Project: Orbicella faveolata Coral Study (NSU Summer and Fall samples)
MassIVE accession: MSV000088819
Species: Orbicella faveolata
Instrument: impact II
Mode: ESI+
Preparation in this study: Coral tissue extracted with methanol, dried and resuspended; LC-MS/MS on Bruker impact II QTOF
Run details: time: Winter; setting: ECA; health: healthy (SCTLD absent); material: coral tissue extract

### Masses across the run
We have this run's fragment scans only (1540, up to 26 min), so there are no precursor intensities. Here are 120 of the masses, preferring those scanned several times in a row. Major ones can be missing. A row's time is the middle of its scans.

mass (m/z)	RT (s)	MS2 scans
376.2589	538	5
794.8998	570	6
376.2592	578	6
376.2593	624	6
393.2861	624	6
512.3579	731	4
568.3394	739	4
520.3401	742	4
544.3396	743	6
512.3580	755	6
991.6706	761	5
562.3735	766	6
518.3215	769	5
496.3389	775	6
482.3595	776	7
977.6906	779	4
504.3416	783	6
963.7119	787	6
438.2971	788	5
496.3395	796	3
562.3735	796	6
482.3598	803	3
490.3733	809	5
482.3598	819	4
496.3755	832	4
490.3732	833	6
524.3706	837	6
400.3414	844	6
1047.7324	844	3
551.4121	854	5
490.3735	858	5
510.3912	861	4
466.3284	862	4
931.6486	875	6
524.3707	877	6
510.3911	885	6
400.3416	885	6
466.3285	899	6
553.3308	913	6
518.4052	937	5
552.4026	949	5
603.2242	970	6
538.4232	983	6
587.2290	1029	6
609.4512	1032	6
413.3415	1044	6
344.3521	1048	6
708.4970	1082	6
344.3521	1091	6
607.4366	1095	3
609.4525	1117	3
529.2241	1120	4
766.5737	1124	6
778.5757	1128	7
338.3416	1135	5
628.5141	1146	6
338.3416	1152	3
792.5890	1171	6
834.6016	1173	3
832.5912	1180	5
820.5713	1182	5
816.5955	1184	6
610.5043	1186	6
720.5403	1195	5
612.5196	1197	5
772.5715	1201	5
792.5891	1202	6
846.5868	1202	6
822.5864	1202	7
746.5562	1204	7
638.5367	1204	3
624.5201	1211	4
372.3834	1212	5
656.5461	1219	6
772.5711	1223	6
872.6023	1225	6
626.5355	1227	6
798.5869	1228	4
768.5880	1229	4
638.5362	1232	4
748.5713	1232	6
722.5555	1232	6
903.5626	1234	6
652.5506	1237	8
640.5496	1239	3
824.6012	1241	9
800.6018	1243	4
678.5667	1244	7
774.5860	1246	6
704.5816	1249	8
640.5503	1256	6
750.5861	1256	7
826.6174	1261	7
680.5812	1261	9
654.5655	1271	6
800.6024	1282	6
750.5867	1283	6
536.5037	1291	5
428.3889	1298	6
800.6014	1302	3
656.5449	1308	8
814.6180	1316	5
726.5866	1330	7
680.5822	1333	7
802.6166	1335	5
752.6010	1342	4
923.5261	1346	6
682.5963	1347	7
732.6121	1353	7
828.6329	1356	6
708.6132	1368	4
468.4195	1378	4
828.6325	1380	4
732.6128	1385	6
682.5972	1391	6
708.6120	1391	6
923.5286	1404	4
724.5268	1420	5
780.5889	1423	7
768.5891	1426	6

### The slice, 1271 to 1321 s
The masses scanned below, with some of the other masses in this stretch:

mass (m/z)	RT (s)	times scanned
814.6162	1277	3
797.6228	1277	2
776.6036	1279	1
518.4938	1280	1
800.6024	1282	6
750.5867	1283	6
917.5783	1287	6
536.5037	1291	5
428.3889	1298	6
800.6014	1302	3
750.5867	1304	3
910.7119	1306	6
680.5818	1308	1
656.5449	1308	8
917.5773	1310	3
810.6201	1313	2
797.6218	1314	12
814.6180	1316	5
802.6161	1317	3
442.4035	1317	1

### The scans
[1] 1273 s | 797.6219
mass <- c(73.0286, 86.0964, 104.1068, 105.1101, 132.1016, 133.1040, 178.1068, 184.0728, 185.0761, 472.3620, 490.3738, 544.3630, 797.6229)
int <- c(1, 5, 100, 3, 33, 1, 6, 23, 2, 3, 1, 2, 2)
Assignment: Fragments with one fitting formula: 132.1016 C6H14NO2+, 104.1068 C5H14NO+. Often a marker: 104.1068 (choline); isomers are possible.

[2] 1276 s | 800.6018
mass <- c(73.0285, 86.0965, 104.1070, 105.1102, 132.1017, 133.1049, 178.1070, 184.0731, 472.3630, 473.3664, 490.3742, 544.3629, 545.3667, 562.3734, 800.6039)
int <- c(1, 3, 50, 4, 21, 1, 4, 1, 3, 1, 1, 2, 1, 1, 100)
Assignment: Tentative composition C48H82NO8+.
Peaks:
  800.6039: C48H82NO8+ precursor
  544.3629: C32H50NO6+
  472.3630: C26H50NO6+
  178.1070: C7H16NO4+
  132.1017: C6H14NO2+
  104.1070: C5H14NO+
  86.0965: C5H12N+

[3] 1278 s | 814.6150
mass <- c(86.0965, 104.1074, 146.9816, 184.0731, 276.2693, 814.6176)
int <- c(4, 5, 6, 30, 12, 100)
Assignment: Fragments with one fitting formula: 104.1074 C5H14NO+, 86.0965 C5H12N+. Often a marker: 104.1074 (choline); isomers are possible.

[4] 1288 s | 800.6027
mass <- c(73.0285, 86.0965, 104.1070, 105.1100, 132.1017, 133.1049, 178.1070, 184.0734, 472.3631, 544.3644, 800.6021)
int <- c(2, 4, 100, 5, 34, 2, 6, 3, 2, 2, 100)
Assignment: Tentative composition C48H82NO8+.
Peaks:
  800.6021: C48H82NO8+ precursor
  178.1070: C7H16NO4+
  132.1017: C6H14NO2+
  104.1070: C5H14NO+
  86.0965: C5H12N+

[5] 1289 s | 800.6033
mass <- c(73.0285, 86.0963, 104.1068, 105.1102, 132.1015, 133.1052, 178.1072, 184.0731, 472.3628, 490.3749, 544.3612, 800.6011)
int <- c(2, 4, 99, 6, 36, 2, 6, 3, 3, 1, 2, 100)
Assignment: Tentative composition C48H82NO8+.
Peaks:
  800.6011: C48H82NO8+ precursor
  178.1072: C7H16NO4+
  132.1015: C6H14NO2+
  104.1068: C5H14NO+
  86.0963: C5H12N+

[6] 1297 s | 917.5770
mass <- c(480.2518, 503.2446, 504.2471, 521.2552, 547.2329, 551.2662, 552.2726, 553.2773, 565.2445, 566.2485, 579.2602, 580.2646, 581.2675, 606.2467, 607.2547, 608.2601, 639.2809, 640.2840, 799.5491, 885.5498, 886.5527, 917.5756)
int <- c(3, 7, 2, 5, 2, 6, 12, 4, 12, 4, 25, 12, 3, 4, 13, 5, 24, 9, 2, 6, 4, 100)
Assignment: Ion C56H77N4O7+, likely [M+H]+ of C56H76N4O7; structure open. (p = 0.73). Likely class: Tetrapyrroles and derivatives. A better scan would help confirm this.
Structure candidates for C56H76N4O7 [M+H]+, most likely first:
  C=Cc1c(C)c2cc3nc(c4c5nc(cc6[nH]c(cc1[nH]2)c(C)c6CC)C(C)=C5C(=O)OC4(OC)C(=O)OC)C(CCC(=O)OCC=C(C)CCCC(C)CCCC(C)CCCC(C)C)C3C (0.29)
  C=Cc1c2[nH]c(c1C)C=C1N=C(C(=C(O)C(=O)OC)C3=NC(=CC4=NC(=C2)C(C)=C4CC)C(C)=C3C(=O)OC)C(CCC(=O)OCC=C(C)CCCC(C)CCCC(C)CCCC(C)C)C1C (0.20)
  not listed (0.51)
Peaks:
  917.5756: C56H77N4O7+ precursor
  885.5498: C55H73N4O6+ loss of CH4O
  639.2809: C36H39N4O7+
  607.2547: C35H35N4O6+
  579.2602: C34H35N4O5+
  565.2445: C33H33N4O5+
  551.2662: C33H35N4O4+
  547.2329: C33H31N4O4+
  521.2552: C32H33N4O3+
  503.2446: C32H31N4O2+

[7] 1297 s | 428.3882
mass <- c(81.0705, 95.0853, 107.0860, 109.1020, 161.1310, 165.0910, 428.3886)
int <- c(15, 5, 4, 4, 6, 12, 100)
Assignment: Fragments with one fitting formula: 165.0910 C10H13O2+, 107.0860 C8H11+, 95.0853 C7H11+.

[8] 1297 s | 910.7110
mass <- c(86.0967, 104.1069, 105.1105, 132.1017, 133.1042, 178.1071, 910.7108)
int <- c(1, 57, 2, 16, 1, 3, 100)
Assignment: Tentative composition C56H96NO8+.
Peaks:
  910.7108: C56H96NO8+ precursor
  178.1071: C7H16NO4+
  132.1017: C6H14NO2+
  104.1069: C5H14NO+

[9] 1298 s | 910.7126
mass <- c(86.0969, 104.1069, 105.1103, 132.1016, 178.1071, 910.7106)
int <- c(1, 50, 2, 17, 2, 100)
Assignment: Tentative composition C56H96NO8+.
Peaks:
  910.7106: C56H96NO8+ precursor
  178.1071: C7H16NO4+
  132.1016: C6H14NO2+
  104.1069: C5H14NO+

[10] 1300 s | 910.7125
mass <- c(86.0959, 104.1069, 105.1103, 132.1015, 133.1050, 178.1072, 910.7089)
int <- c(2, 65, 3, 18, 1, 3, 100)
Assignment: Tentative composition C56H96NO8+.
Peaks:
  910.7089: C56H96NO8+ precursor
  178.1072: C7H16NO4+
  132.1015: C6H14NO2+
  104.1069: C5H14NO+

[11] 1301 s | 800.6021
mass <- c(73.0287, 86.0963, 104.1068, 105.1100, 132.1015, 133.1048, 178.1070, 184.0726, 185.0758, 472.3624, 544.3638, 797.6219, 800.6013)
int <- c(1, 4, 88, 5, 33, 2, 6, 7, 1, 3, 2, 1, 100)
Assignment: Tentative composition C48H82NO8+.
Peaks:
  800.6013: C48H82NO8+ precursor
  178.1070: C7H16NO4+
  132.1015: C6H14NO2+
  104.1068: C5H14NO+
  86.0963: C5H12N+

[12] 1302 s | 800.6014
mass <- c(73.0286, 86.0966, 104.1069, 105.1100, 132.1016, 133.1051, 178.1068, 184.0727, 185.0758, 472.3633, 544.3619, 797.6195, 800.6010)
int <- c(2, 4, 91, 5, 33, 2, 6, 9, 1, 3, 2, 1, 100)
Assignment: Tentative composition C48H82NO8+.
Peaks:
  800.6010: C48H82NO8+ precursor
  178.1068: C7H16NO4+
  132.1016: C6H14NO2+
  104.1069: C5H14NO+
  86.0966: C5H12N+

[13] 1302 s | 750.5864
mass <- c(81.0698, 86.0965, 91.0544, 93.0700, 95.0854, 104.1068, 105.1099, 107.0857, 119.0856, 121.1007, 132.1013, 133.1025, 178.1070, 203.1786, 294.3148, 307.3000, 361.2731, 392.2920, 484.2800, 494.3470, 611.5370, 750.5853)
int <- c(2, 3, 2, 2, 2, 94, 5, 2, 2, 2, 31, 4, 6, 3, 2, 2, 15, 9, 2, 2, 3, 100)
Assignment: Ion C44H80NO8+, likely [M+H]+ of C44H79NO8; structure open. (p = 0.82). Likely class: Glycerolipids.
Peaks:
  750.5853: C44H80NO8+ precursor
  361.2731: C23H37O3+
  178.1070: C7H16NO4+
  132.1013: C6H14NO2+
  104.1068: C5H14NO+

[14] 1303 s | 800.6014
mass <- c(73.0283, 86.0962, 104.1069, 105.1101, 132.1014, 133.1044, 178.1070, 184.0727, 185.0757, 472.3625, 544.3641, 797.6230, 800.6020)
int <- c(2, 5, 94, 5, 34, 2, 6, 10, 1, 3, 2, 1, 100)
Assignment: Tentative composition C48H82NO8+.
Peaks:
  800.6020: C48H82NO8+ precursor
  178.1070: C7H16NO4+
  132.1014: C6H14NO2+
  104.1069: C5H14NO+
  86.0962: C5H12N+

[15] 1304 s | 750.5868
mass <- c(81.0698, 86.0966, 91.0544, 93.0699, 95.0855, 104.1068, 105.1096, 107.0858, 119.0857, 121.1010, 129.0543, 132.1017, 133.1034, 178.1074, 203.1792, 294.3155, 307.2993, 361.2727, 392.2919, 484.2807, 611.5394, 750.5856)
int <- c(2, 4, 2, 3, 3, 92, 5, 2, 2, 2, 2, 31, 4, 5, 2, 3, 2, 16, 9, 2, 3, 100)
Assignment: Ion C44H80NO8+, likely [M+H]+ of C44H79NO8; structure open. (p = 0.81). Likely class: Glycerolipids.
Peaks:
  750.5856: C44H80NO8+ precursor
  361.2727: C23H37O3+
  178.1074: C7H16NO4+
  132.1017: C6H14NO2+
  104.1068: C5H14NO+

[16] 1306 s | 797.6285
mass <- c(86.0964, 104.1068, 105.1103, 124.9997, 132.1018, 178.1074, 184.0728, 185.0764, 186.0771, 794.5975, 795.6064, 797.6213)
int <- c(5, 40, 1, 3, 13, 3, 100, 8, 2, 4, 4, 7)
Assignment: Fragments with one fitting formula: 132.1018 C6H14NO2+, 104.1068 C5H14NO+. Often a marker: 104.1068 (choline); isomers are possible.

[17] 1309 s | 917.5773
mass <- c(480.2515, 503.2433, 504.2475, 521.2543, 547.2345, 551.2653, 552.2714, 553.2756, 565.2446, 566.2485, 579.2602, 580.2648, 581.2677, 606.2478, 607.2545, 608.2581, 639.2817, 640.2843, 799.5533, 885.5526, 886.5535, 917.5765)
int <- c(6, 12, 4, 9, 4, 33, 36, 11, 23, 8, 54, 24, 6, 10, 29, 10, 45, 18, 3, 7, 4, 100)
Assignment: Ion C56H77N4O7+, likely [M+H]+ of C56H76N4O7; structure open. (p = 0.74). Likely class: Tetrapyrroles and derivatives. A better scan would help confirm this.
Structure candidates for C56H76N4O7 [M+H]+, most likely first:
  C=Cc1c(C)c2cc3nc(c4c5nc(cc6[nH]c(cc1[nH]2)c(C)c6CC)C(C)=C5C(=O)OC4(OC)C(=O)OC)C(CCC(=O)OCC=C(C)CCCC(C)CCCC(C)CCCC(C)C)C3C (0.29)
  C=Cc1c2[nH]c(c1C)C=C1N=C(C(=C(O)C(=O)OC)C3=NC(=CC4=NC(=C2)C(C)=C4CC)C(C)=C3C(=O)OC)C(CCC(=O)OCC=C(C)CCCC(C)CCCC(C)CCCC(C)C)C1C (0.20)
  not listed (0.51)
Peaks:
  917.5765: C56H77N4O7+ precursor
  885.5526: C55H73N4O6+ loss of CH4O
  639.2817: C36H39N4O7+
  607.2545: C35H35N4O6+
  606.2478: C37H36NO7+
  579.2602: C34H35N4O5+
  565.2446: C33H33N4O5+
  552.2714: C30H38N3O7+
  551.2653: C33H35N4O4+
  547.2345: C33H31N4O4+

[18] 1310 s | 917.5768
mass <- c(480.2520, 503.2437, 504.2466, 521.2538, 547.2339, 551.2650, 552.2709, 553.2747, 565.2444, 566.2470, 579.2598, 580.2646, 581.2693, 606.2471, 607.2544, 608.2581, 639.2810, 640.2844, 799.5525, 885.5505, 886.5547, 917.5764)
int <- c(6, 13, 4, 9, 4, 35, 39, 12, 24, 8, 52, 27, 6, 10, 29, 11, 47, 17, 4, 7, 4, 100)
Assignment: Ion C56H77N4O7+, likely [M+H]+ of C56H76N4O7; structure open. (p = 0.74). Likely class: Tetrapyrroles and derivatives. A better scan would help confirm this.
Structure candidates for C56H76N4O7 [M+H]+, most likely first:
  C=Cc1c(C)c2cc3nc(c4c5nc(cc6[nH]c(cc1[nH]2)c(C)c6CC)C(C)=C5C(=O)OC4(OC)C(=O)OC)C(CCC(=O)OCC=C(C)CCCC(C)CCCC(C)CCCC(C)C)C3C (0.29)
  C=Cc1c2[nH]c(c1C)C=C1N=C(C(=C(O)C(=O)OC)C3=NC(=CC4=NC(=C2)C(C)=C4CC)C(C)=C3C(=O)OC)C(CCC(=O)OCC=C(C)CCCC(C)CCCC(C)CCCC(C)C)C1C (0.20)
  not listed (0.51)
Peaks:
  917.5764: C56H77N4O7+ precursor
  885.5505: C55H73N4O6+ loss of CH4O
  639.2810: C36H39N4O7+
  607.2544: C35H35N4O6+
  579.2598: C34H35N4O5+
  565.2444: C33H33N4O5+
  552.2709: C30H38N3O7+
  551.2650: C33H35N4O4+
  547.2339: C33H31N4O4+

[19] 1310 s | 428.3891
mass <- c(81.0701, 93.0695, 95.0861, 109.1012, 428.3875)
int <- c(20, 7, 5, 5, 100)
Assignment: Tentative composition C29H50NO+. A better scan would help confirm this. (p = 0.67).
Peaks:
  428.3875: C29H50NO+ precursor
  109.1012: C8H13+
  95.0861: C7H11+
  93.0695: C7H9+
  81.0701: C6H9+

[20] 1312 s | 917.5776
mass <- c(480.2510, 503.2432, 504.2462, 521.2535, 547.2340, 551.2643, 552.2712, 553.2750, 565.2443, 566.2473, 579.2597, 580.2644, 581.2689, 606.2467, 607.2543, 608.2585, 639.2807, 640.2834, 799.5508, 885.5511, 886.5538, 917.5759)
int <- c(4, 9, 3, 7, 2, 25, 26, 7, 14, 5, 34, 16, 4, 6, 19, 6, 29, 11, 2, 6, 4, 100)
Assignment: Ion C56H77N4O7+, likely [M+H]+ of C56H76N4O7; structure open. (p = 0.74). Likely class: Tetrapyrroles and derivatives. A better scan would help confirm this.
Structure candidates for C56H76N4O7 [M+H]+, most likely first:
  C=Cc1c(C)c2cc3nc(c4c5nc(cc6[nH]c(cc1[nH]2)c(C)c6CC)C(C)=C5C(=O)OC4(OC)C(=O)OC)C(CCC(=O)OCC=C(C)CCCC(C)CCCC(C)CCCC(C)C)C3C (0.29)
  C=Cc1c2[nH]c(c1C)C=C1N=C(C(=C(O)C(=O)OC)C3=NC(=CC4=NC(=C2)C(C)=C4CC)C(C)=C3C(=O)OC)C(CCC(=O)OCC=C(C)CCCC(C)CCCC(C)CCCC(C)C)C1C (0.20)
  not listed (0.51)
Peaks:
  917.5759: C56H77N4O7+ precursor
  885.5511: C55H73N4O6+ loss of CH4O
  639.2807: C36H39N4O7+
  607.2543: C35H35N4O6+
  579.2597: C34H35N4O5+
  565.2443: C33H33N4O5+
  552.2712: C30H38N3O7+
  551.2643: C33H35N4O4+
  547.2340: C33H31N4O4+

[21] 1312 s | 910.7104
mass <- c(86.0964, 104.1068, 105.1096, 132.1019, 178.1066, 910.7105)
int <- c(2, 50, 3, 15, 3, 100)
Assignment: Tentative composition C56H96NO8+.
Peaks:
  910.7105: C56H96NO8+ precursor
  178.1066: C7H16NO4+
  132.1019: C6H14NO2+
  104.1068: C5H14NO+

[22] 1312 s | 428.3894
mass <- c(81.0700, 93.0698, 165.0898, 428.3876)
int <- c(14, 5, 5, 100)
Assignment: Tentative composition C29H50NO+. A better scan would help confirm this. (p = 0.76).
Peaks:
  428.3876: C29H50NO+ precursor
  93.0698: C7H9+
  81.0700: C6H9+

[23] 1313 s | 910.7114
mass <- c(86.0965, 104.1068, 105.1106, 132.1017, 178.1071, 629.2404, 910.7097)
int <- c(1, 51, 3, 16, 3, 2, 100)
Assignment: Tentative composition C56H96NO8+.
Peaks:
  910.7097: C56H96NO8+ precursor
  178.1071: C7H16NO4+
  132.1017: C6H14NO2+
  104.1068: C5H14NO+

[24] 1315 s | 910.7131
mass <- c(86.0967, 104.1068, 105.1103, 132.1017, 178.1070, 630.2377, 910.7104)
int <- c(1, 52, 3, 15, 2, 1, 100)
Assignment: Tentative composition C56H96NO8+.
Peaks:
  910.7104: C56H96NO8+ precursor
  178.1070: C7H16NO4+
  132.1017: C6H14NO2+
  104.1068: C5H14NO+

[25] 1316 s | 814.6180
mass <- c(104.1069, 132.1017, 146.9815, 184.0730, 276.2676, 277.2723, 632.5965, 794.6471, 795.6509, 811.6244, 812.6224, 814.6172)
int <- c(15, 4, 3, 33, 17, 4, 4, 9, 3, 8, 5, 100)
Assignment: Fragments with one fitting formula: 132.1017 C6H14NO2+, 104.1069 C5H14NO+. Often a marker: 104.1069 (choline); isomers are possible.

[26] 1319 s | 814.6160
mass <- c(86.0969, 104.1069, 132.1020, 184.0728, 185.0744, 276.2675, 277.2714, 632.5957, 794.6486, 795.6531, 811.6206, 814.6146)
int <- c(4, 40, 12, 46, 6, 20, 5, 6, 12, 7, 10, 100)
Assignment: Fragments with one fitting formula: 132.1020 C6H14NO2+, 104.1069 C5H14NO+, 86.0969 C5H12N+. Often a marker: 104.1069 (choline); isomers are possible.

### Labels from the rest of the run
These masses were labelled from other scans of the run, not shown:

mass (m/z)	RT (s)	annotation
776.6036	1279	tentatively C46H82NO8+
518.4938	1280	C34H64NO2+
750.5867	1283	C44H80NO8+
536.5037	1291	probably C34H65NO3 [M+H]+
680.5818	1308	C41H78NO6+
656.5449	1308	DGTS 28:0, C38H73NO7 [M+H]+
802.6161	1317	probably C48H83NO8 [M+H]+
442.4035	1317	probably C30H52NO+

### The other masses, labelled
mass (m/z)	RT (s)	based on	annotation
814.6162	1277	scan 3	no label
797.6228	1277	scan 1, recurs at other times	no label (perhaps background, or a peak's tail)
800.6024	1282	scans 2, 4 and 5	tentatively C48H82NO8+
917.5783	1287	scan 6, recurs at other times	probably C56H76N4O7 [M+H]+ (perhaps background, or a peak's tail)
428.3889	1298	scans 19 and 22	tentatively C29H50NO+
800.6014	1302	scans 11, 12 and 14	tentatively C48H82NO8+
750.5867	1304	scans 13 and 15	probably C44H79NO8 [M+H]+
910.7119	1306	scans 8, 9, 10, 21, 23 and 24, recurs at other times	tentatively C56H96NO8+ (perhaps background, or a peak's tail)
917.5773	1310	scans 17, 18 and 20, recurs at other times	probably C56H76N4O7 [M+H]+ (perhaps background, or a peak's tail)
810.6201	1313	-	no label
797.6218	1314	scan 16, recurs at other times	no label (perhaps background, or a peak's tail)
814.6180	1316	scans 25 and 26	no label